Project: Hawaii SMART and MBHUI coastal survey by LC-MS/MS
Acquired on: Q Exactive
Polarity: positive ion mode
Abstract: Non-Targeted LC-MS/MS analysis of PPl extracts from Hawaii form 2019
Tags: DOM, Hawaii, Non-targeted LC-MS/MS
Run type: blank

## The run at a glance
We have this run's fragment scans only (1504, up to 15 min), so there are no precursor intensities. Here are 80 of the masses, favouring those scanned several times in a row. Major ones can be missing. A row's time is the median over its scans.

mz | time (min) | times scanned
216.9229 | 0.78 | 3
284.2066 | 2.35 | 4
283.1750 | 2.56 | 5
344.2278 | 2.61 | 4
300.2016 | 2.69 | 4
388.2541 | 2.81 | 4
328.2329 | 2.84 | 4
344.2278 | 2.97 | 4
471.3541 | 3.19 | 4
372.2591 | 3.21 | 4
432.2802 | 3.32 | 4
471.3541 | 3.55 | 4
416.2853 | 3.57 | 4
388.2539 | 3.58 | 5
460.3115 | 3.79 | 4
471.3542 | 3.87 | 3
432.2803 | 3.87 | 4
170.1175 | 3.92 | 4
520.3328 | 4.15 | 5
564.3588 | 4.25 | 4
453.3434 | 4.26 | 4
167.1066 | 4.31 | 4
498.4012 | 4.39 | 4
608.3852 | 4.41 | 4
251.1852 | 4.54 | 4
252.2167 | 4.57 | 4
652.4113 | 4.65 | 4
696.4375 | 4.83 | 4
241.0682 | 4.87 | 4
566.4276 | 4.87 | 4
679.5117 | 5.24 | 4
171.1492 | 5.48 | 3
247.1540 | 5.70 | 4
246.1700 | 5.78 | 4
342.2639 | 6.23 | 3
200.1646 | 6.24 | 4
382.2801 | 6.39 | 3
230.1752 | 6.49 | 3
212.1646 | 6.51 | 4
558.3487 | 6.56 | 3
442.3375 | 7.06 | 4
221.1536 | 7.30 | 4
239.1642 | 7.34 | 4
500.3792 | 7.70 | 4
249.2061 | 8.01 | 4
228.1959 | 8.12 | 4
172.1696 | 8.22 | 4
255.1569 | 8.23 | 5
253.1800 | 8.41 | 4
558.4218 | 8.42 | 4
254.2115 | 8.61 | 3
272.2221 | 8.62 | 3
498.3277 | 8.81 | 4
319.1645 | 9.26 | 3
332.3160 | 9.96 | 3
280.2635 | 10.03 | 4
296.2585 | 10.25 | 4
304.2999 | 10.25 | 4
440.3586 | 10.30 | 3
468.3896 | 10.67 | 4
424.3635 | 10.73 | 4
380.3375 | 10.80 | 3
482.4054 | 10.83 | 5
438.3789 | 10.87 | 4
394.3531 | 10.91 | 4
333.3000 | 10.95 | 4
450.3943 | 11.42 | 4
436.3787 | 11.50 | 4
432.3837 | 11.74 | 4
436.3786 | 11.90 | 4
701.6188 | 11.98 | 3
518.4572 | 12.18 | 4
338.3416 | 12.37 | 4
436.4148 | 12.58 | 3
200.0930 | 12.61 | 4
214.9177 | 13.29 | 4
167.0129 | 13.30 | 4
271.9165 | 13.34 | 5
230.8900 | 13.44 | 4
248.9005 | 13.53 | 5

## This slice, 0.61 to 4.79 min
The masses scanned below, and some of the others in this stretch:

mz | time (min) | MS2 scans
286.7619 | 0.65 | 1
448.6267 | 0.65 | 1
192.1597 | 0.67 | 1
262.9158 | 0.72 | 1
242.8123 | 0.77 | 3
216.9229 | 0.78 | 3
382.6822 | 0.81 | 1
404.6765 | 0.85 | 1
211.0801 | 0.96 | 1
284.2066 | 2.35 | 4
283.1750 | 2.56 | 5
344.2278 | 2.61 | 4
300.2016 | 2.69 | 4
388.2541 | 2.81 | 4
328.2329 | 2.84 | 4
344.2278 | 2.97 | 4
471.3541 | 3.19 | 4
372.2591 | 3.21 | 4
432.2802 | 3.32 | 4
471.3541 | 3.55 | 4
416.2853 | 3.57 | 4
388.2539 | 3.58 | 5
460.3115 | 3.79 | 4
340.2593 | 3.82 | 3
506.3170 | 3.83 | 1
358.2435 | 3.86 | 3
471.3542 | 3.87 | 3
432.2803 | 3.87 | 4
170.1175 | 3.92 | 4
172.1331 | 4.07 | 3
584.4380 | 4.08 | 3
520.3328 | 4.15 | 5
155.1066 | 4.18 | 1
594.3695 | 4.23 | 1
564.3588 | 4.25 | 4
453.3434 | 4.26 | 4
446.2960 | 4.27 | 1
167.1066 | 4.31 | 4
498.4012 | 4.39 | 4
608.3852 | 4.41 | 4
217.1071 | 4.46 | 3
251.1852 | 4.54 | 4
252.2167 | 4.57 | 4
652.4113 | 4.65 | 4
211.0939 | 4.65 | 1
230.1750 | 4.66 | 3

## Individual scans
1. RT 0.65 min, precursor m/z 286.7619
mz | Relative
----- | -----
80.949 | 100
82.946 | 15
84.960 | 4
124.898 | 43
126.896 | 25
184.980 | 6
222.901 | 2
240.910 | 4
Likely inorganic or metal-containing ion. Estimated probability 0.80.

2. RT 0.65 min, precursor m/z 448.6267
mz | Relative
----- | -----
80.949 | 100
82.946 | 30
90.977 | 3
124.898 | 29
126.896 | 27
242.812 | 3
Likely inorganic or metal-containing ion. Estimated probability 0.80.

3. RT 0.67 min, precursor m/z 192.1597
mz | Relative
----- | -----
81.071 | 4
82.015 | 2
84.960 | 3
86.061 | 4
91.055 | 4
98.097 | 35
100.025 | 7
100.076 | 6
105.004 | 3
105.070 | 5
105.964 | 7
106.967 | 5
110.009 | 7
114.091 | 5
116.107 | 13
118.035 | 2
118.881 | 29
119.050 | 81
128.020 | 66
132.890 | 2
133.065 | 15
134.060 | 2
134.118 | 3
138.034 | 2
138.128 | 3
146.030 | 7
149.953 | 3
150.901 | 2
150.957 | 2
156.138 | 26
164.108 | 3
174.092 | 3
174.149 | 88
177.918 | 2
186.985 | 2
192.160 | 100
[M+H]+ of C9H21NO3, probably Triisopropanolamine, CC(O)CN(CC(C)O)CC(C)O.

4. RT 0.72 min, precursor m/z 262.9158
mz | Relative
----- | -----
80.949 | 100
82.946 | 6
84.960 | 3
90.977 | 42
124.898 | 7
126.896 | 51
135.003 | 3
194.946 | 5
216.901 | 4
Likely inorganic or metal-containing ion. Estimated probability 0.80.

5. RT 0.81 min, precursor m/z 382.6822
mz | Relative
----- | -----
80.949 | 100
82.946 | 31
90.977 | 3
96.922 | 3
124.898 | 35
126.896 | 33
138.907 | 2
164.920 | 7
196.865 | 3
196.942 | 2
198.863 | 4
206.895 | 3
Likely inorganic or metal-containing ion. Estimated probability 0.80.

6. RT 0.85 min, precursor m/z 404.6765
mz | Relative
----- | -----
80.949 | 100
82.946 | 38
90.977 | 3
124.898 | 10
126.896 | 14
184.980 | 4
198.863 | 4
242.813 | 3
Likely inorganic or metal-containing ion. Estimated probability 0.80.

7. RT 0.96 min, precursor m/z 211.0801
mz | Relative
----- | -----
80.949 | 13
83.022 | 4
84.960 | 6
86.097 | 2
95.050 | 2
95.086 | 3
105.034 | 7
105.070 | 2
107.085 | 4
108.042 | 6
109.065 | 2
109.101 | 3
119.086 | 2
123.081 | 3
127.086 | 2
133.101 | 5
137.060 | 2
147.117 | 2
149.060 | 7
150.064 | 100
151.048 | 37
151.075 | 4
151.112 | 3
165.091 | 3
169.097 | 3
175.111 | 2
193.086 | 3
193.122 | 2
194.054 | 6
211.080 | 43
Tentative formulas, best first: C6H12N4NaO3+ 0.13.

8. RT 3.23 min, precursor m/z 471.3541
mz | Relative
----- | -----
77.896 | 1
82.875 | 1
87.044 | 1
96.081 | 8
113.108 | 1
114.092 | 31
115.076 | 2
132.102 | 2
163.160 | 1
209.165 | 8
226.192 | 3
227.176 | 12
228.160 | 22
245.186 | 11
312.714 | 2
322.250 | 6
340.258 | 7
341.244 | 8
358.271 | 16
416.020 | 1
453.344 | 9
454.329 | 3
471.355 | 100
[M+H]+ of C24H46N4O5, probably NCCCCCC(=O)NCCCCCC(=O)NCCCCCC(=O)NCCCCCC(=O)O. Estimated probability 0.77.
Candidates for C24H46N4O5 [M+H]+, with the chance of each: 0.77 NCCCCCC(=O)NCCCCCC(=O)NCCCCCC(=O)NCCCCCC(=O)O; 0.23 none of these
Peaks: 96.081 = C6H10N+; 113.108 = C6H13N2+; 114.092 = C6H12NO+; 115.076 = C6H11O2+; 132.102 = C6H14NO2+; 209.165 = C12H21N2O+; 226.192 = C12H24N3O+; 227.176 = C12H23N2O2+; 228.160 = C12H22NO3+; 245.186 = C12H25N2O3+; 322.250 = C18H32N3O2+; 341.244 = C18H33N2O4+; 358.271 = C18H36N3O4+; 453.344 = C24H45N4O4+; 454.329 = C24H44N3O5+; 471.355 = C24H47N4O5+ (precursor)

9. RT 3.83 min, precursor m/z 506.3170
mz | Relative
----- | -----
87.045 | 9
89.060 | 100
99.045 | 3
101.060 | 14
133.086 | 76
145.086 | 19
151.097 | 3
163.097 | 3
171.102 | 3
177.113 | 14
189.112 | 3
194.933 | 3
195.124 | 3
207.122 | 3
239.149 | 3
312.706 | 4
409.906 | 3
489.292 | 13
Ion C21H48NO12+, likely [M+NH4]+ of C21H44O12; structure open. Estimated probability 0.99.
Candidates for C21H44O12 [M+NH4]+, with the chance of each: 0.06 OCCOCCOCCOCCOCCOCC(O)COCCOCCOCCOCCO (in silico); 0.06 OCCOCCOCCOCCOCCOCCOCC(O)COCCOCCOCCO (in silico); 0.88 none of these
Peaks: 87.045 = C4H7O2+; 89.060 = C4H9O2+; 101.060 = C5H9O2+; 133.086 = C6H13O3+; 145.086 = C7H13O3+; 177.113 = C8H17O4+; 489.292 = C21H45O12+

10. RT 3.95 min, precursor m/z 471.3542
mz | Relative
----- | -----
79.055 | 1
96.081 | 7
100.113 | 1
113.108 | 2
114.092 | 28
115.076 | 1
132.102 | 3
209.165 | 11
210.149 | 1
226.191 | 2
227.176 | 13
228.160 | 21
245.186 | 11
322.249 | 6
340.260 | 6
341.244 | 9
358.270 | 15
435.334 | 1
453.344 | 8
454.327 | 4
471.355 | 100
The ion is C24H47N4O5+. Estimated probability 1.00.
Peaks: 96.081 = C6H10N+; 113.108 = C6H13N2+; 114.092 = C6H12NO+; 132.102 = C6H14NO2+; 209.165 = C12H21N2O+; 210.149 = C12H20NO2+; 226.191 = C12H24N3O+; 227.176 = C12H23N2O2+; 228.160 = C12H22NO3+; 245.186 = C12H25N2O3+; 322.249 = C18H32N3O2+; 340.260 = C18H34N3O3+; 341.244 = C18H33N2O4+; 358.270 = C18H36N3O4+; 435.334 = C24H43N4O3+; 453.344 = C24H45N4O4+; 471.355 = C24H47N4O5+ (precursor)

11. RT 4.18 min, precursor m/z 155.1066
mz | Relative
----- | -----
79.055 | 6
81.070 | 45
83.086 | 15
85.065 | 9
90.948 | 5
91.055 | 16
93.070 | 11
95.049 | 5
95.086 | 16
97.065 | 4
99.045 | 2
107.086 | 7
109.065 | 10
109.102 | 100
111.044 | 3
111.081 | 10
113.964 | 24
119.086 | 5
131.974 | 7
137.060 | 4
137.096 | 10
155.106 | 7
The ion is C9H15O2+. Estimated probability 1.00.
Peaks: 79.055 = C6H7+; 81.070 = C6H9+; 83.086 = C6H11+; 85.065 = C5H9O+; 91.055 = C7H7+; 93.070 = C7H9+; 95.049 = C6H7O+; 95.086 = C7H11+; 97.065 = C6H9O+; 107.086 = C8H11+; 109.065 = C7H9O+; 109.102 = C8H13+; 111.081 = C7H11O+; 119.086 = C9H11+; 137.096 = C9H13O+; 155.106 = C9H15O2+ (precursor)

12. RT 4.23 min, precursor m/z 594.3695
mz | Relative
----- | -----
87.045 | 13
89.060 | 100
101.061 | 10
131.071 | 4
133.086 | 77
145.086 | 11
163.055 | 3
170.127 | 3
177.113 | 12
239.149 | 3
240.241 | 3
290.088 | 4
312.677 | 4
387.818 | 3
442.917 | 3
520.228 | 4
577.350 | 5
Ion C25H56NO14+, likely [M+NH4]+ of C25H52O14; structure open. Estimated probability 0.96.
Candidates for C25H52O14 [M+NH4]+, with the chance of each: 0.07 OCCOCCOCCOCCOCCOCCOCC(O)COCCOCCOCCOCCOCCO (in silico); 0.05 OCCOCCOCCOCCOCCOCCOCCOCCOCCOCCOCCOCC(O)CO (in silico); 0.04 COC(O)COCCOCCOCCOCCOCCOCCOCCOCCOCCOCCOCCO; 0.03 OCCOCCOCCOCCOCCOCCOCCOCC(O)COCCOCCOCCOCCO (in silico); 0.81 none of these
Peaks: 87.045 = C4H7O2+; 89.060 = C4H9O2+; 101.061 = C5H9O2+; 131.071 = C6H11O3+; 133.086 = C6H13O3+; 145.086 = C7H13O3+; 177.113 = C8H17O4+

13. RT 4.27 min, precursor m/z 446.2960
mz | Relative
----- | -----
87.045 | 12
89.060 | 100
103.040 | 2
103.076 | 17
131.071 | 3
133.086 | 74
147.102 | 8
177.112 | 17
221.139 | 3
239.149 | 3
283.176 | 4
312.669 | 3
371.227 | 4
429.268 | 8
Ion C19H44NO10+, likely [M+NH4]+ of C19H40O10; structure open. Estimated probability 0.99. Class: Organooxygen compounds.
Candidates for C19H40O10 [M+NH4]+, with the chance of each: 0.27 CC(O)COCCOCCOCCOCCOCCOCCOCCOCCO; 0.09 CC(CO)OCCOCCOCCOCCOCCOCCOCCOCCO (in silico); 0.07 nonaethylene glycol monomethyl ether, COCCOCCOCCOCCOCCOCCOCCOCCOCCO; 0.04 OCCCOCCOCCOCCOCCOCCOCCOCCOCCO (in silico); 0.53 none of these
Peaks: 87.045 = C4H7O2+; 89.060 = C4H9O2+; 103.076 = C5H11O2+; 133.086 = C6H13O3+; 147.102 = C7H15O3+; 177.112 = C8H17O4+; 283.176 = C12H27O7+

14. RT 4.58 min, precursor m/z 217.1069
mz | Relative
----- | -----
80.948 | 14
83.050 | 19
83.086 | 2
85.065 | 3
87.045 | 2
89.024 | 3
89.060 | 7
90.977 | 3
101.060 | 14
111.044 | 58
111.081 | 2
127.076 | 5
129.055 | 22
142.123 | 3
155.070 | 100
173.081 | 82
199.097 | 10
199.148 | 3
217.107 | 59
Tentatively Lactone G (AA-DEG), O=C1CCCCC(=O)OCCOCCO1 (C10H16O5, [M+H]+). Estimated probability 0.62.
Candidates for C10H16O5 [M+H]+, with the chance of each: 0.62 Lactone G (AA-DEG), O=C1CCCCC(=O)OCCOCCO1; 0.38 none of these
Peaks: 83.050 = C5H7O+; 89.060 = C4H9O2+; 101.060 = C5H9O2+; 111.044 = C6H7O2+; 127.076 = C7H11O2+; 129.055 = C6H9O3+; 155.070 = C8H11O3+; 173.081 = C8H13O4+; 199.097 = C10H15O4+; 217.107 = C10H17O5+ (precursor)

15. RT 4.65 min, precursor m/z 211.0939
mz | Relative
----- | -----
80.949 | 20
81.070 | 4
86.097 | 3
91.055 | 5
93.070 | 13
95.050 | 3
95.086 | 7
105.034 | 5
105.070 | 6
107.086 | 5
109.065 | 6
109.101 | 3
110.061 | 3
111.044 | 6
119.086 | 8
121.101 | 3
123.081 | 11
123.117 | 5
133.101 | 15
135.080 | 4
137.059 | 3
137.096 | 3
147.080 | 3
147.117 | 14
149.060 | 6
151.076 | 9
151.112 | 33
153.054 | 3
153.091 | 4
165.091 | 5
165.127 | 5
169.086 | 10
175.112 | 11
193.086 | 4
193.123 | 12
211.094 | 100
Tentative composition C9H16NaO4+.

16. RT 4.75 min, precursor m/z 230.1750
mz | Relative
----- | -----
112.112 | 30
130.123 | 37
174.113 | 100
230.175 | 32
[M+H]+ of C12H23NO3, probably Icaridin, CCC(C)OC(=O)N1CCCCC1CCO. Estimated probability 0.81. Class: Piperidines.
Candidates for C12H23NO3 [M+H]+, with the chance of each: 0.81 Icaridin, CCC(C)OC(=O)N1CCCCC1CCO; 0.19 none of these
Peaks: 112.112 = C7H14N+; 130.123 = C7H16NO+; 174.113 = C8H16NO3+; 230.175 = C12H24NO3+ (precursor)

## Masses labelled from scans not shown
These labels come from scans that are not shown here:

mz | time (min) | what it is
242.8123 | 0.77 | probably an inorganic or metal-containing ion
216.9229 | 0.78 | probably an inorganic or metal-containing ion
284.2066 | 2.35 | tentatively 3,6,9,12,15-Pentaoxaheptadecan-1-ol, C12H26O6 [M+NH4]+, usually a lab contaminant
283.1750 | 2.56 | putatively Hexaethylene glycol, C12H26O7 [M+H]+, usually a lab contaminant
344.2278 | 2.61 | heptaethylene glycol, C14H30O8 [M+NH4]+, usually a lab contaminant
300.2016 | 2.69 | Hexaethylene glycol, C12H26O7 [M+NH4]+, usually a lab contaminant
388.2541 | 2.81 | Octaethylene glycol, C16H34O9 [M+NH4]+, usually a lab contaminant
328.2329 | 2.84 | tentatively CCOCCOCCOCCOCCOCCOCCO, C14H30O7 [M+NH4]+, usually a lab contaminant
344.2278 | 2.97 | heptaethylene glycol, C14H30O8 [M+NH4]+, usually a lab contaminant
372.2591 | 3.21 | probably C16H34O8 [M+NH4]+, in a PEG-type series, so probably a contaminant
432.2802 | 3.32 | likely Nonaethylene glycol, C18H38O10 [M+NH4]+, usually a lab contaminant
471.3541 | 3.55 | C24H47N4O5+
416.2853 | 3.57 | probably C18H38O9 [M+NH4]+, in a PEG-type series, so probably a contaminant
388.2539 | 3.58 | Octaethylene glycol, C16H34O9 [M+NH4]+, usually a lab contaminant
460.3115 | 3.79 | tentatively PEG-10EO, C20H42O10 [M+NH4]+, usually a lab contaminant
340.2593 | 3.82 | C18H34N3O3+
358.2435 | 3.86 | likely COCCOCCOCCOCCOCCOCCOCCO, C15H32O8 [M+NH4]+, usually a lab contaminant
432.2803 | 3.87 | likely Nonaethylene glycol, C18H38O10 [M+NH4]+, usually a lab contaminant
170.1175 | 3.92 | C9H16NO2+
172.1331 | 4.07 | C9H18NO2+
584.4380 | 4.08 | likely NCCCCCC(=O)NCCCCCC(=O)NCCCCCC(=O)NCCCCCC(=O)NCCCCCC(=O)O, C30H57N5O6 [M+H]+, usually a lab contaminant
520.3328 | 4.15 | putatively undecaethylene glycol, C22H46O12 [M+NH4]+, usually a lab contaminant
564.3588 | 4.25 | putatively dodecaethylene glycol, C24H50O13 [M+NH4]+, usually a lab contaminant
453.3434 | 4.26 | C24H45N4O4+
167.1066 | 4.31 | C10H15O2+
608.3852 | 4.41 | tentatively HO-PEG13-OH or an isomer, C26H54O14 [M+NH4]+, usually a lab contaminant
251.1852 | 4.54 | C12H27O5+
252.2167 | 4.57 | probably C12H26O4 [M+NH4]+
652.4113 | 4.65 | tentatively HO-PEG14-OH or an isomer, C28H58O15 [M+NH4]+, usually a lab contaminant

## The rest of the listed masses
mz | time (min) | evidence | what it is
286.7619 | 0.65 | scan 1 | probably an inorganic or metal-containing ion
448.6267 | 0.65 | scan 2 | probably an inorganic or metal-containing ion
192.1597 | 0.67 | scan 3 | likely Triisopropanolamine, C9H21NO3 [M+H]+, usually a lab contaminant
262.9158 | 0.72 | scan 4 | probably an inorganic or metal-containing ion
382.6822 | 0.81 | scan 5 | probably an inorganic or metal-containing ion
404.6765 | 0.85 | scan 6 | probably an inorganic or metal-containing ion
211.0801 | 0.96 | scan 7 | unlabelled
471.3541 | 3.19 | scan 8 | likely NCCCCCC(=O)NCCCCCC(=O)NCCCCCC(=O)NCCCCCC(=O)O, C24H46N4O5 [M+H]+, usually a lab contaminant
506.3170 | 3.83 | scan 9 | probably C21H44O12 [M+NH4]+
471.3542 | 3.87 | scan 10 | C24H47N4O5+
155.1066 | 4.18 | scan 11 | C9H15O2+
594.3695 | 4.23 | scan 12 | probably C25H52O14 [M+NH4]+
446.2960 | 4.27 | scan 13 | probably C19H40O10 [M+NH4]+
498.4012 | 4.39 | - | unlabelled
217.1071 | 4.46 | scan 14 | tentatively Lactone G (AA-DEG), C10H16O5 [M+H]+, usually a lab contaminant
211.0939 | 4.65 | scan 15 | tentatively C9H16NaO4+
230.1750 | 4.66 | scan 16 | likely Icaridin, C12H23NO3 [M+H]+